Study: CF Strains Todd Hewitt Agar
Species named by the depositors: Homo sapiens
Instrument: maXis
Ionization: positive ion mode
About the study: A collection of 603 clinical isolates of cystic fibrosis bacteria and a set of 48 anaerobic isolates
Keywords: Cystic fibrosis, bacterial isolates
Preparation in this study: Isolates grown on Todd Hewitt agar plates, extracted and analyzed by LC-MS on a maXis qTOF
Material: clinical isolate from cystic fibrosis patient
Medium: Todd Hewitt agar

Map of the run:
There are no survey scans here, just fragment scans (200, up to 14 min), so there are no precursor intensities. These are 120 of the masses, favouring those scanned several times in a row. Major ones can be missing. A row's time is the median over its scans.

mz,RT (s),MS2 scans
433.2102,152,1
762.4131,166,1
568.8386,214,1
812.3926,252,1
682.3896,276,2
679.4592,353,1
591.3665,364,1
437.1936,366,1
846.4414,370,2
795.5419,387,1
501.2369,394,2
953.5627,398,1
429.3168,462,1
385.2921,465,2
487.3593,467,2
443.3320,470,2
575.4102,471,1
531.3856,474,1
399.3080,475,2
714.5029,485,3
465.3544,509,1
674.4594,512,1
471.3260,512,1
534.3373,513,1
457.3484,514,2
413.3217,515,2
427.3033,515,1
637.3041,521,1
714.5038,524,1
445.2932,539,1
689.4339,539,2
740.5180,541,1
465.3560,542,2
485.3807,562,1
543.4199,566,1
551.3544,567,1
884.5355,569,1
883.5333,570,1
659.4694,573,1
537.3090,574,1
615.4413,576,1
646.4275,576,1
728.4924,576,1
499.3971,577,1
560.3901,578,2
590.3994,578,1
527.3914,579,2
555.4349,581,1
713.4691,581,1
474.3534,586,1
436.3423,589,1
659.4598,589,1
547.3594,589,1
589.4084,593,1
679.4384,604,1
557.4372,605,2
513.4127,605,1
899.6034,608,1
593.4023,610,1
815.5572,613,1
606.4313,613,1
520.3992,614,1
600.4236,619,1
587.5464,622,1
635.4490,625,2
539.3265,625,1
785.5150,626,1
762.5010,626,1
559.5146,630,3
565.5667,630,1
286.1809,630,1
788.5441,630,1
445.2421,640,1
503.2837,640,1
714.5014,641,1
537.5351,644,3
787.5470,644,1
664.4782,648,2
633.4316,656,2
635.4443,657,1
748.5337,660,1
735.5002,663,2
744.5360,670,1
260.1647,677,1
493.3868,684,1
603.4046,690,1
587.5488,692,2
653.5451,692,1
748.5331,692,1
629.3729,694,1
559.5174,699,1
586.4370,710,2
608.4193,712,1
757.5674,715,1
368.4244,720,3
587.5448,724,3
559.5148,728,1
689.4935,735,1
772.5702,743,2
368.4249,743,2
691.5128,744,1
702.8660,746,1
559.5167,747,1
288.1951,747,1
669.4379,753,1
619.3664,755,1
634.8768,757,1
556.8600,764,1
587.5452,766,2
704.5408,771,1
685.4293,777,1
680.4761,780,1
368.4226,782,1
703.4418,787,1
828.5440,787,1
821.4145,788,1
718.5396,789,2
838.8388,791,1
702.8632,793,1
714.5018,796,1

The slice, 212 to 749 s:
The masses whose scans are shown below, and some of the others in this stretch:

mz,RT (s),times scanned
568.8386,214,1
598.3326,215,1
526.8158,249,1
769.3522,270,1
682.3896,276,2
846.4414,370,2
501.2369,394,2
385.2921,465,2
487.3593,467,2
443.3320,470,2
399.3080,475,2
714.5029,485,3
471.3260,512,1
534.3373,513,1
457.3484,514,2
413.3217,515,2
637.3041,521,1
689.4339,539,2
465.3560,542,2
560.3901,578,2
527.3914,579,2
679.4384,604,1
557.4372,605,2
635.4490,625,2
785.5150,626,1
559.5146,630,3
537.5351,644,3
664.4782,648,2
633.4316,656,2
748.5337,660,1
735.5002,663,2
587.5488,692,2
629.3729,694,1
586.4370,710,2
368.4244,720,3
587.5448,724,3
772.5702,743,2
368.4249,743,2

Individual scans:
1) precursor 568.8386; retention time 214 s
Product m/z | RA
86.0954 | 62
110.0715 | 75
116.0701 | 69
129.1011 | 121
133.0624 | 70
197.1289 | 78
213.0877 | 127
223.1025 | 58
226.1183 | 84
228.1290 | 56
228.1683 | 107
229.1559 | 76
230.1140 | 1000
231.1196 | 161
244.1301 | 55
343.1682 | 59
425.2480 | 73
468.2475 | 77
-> By mass alone: 116.0701 C5H10NO2+, 86.0954 C5H12N+.

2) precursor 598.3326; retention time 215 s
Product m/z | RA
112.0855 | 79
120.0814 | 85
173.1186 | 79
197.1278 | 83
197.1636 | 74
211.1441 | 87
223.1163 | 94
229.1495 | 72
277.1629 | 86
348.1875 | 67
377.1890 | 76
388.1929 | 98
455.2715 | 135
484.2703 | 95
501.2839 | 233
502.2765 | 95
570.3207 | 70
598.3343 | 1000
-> By mass alone: 120.0814 C8H10N+.

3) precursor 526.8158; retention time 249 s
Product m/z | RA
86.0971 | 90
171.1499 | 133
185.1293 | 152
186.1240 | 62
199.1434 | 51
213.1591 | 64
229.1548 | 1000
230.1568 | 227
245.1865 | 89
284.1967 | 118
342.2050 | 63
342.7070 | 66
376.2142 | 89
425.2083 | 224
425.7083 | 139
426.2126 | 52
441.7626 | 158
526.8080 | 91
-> By mass alone: 171.1499 C9H19N2O+, 86.0971 C5H12N+.

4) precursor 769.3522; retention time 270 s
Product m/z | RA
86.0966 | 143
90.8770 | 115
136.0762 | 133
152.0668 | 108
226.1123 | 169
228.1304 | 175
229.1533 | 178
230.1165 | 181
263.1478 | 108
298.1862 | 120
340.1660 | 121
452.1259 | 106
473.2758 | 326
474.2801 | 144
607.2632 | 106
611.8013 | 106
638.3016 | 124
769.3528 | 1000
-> Likely formula C39H50N6O9 ([M+Na]+, ion C39H50N6NaO9+). Another ion of the same compound would help confirm this.

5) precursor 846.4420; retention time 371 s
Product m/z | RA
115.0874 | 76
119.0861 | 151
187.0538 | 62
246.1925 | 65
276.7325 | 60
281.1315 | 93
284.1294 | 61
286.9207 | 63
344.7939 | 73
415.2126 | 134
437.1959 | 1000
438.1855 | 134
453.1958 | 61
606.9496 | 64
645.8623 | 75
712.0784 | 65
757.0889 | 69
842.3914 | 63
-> Best ion formula, uncertain: C48H64NO12+. Another ion of the same compound would help confirm this.

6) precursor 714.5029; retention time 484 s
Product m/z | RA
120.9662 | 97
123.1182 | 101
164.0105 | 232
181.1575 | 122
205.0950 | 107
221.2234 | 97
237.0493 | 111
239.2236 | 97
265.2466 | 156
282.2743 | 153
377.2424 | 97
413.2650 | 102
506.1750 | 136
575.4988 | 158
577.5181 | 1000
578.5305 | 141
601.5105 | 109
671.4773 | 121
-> Best ion formula, uncertain: C37H74NNaO8P+. Likely class: Glycerophospholipids.

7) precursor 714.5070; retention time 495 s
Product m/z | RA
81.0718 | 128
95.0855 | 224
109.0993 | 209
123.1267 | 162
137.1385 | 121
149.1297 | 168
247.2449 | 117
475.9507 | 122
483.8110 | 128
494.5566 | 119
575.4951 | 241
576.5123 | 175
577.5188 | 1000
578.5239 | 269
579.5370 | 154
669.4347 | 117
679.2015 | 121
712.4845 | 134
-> Best ion formula, uncertain: C39H73NO8P+.

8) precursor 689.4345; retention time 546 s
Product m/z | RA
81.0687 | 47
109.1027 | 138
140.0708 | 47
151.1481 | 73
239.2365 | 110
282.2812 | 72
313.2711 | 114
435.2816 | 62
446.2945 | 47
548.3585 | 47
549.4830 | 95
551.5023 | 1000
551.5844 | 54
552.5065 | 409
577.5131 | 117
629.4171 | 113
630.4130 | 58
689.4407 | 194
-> Best ion formula, uncertain: C34H57N8O7+. This spectrum alone may not be enough to confirm it. Much of the strong signal is not assigned to this ion.

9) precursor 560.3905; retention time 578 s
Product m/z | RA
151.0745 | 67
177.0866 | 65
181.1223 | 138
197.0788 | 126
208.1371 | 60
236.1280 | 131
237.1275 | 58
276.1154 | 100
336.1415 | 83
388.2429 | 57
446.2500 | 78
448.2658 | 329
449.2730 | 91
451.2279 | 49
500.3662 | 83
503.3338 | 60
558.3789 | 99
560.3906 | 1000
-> Neutral losses: C2H4O2 to 500.3662. Likely formula C31H55NO6 ([M+Na]+, ion C31H55NNaO6+). This scan alone may not settle the call.

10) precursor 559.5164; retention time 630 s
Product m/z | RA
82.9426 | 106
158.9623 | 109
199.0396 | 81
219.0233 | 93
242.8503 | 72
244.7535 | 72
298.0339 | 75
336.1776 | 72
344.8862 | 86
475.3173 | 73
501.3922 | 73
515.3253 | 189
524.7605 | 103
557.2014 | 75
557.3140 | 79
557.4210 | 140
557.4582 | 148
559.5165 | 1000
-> Best ion formula, uncertain: C34H68N2NaO2+. Another ion of the same compound would help confirm this.

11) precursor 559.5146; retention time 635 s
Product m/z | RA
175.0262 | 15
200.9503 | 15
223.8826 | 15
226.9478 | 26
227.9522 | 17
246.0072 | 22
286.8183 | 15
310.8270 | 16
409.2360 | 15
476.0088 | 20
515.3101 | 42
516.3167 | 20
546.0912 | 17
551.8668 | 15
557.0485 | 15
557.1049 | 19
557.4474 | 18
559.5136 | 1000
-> Best ion formula, uncertain: C34H68N2NaO2+. Another ion of the same compound would help confirm this.

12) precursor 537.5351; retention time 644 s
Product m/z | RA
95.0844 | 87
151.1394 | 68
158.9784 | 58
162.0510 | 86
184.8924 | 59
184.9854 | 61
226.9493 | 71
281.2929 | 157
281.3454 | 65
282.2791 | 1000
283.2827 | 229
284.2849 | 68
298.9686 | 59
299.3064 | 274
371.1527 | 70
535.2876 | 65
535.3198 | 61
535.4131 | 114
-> Likely formula C34H68N2O2 ([M+H]+, ion C34H69N2O2+).
Chance of each structure for C34H68N2O2 [M+H]+: N-[2-(hexadecanoylamino)ethyl]hexadecanamide, CCCCCCCCCCCCCCCC(=O)NCCNC(=O)CCCCCCCCCCCCCCC, p=30%; 2-hexyl-N-[2-(2-hexyldecanoylamino)ethyl]decanamide, CCCCCCCCC(CCCCCC)C(=O)NCCNC(=O)C(CCCCCC)CCCCCCCC, p=4%; not listed, p=66%

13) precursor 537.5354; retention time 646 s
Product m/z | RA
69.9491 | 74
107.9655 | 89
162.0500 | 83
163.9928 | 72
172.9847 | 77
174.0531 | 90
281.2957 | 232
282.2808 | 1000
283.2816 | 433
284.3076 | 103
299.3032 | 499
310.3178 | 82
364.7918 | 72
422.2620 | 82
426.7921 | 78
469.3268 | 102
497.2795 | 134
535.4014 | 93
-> Likely formula C34H68N2O2 ([M+H]+, ion C34H69N2O2+).

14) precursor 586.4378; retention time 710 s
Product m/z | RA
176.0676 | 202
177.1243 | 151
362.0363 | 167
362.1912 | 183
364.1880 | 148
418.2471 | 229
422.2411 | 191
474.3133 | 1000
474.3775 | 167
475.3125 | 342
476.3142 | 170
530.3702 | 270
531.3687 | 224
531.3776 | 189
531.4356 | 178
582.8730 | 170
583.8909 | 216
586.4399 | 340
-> Neutral losses: C4H8 to 530.3702. Best ion formula, uncertain: C36H61NO3P+. This scan alone may not settle the call. Much of the strong signal is not assigned to this ion.

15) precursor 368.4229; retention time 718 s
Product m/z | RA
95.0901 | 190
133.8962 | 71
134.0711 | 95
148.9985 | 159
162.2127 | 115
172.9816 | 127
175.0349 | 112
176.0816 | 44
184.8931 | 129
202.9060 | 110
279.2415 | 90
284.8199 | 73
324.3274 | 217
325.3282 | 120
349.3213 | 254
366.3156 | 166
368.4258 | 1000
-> Best ion formula, uncertain: C25H54N+. This scan alone may not settle the call. Much of the strong signal is not assigned to this ion.

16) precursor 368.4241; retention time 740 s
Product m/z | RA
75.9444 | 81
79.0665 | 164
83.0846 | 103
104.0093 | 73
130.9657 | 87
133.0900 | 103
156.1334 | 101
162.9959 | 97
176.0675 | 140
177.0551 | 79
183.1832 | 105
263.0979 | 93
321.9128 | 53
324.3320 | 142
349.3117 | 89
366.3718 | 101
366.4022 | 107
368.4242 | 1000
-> Best ion formula, uncertain: C25H54N+. This scan alone may not settle the call.

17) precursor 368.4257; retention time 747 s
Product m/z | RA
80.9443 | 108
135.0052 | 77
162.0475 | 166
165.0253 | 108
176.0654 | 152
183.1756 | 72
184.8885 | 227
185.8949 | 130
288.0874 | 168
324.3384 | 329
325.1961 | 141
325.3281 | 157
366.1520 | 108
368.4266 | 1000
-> Best ion formula, uncertain: C25H54N+. This scan alone may not settle the call. Much of the strong signal is not assigned to this ion.

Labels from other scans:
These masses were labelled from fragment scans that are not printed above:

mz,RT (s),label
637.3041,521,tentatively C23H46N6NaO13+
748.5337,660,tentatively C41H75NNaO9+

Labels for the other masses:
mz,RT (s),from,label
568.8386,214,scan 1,unknown
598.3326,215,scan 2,unknown
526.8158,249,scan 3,unknown
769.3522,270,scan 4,probably C39H50N6O9 [M+Na]+
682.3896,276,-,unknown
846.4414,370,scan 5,tentatively C48H64NO12+
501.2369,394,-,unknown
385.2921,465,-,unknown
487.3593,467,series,"likely a PEG-type polymer or detergent, one of a series with steps of C2H4O"
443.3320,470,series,"likely a PEG-type polymer or detergent, one of a series with steps of C2H4O"
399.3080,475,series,"likely a PEG-type polymer or detergent, one of a series with steps of C2H4O"
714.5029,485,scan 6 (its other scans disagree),tentatively C37H74NNaO8P+
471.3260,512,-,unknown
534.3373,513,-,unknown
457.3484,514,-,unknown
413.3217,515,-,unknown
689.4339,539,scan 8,tentatively C34H57N8O7+ (the spectrum may be mixed)
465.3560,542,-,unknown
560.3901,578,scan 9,probably C31H55NO6 [M+Na]+
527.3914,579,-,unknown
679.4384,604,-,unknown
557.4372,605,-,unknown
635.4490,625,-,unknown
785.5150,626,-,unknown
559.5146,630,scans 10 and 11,tentatively C34H68N2NaO2+
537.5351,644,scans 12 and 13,probably C34H68N2O2 [M+H]+
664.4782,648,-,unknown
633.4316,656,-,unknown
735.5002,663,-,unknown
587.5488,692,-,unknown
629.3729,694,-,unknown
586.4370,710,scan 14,tentatively C36H61NO3P+ (the spectrum may be mixed)
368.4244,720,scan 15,tentatively C25H54N+ (the spectrum may be mixed)
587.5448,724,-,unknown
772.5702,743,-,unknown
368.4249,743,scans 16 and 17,tentatively C25H54N+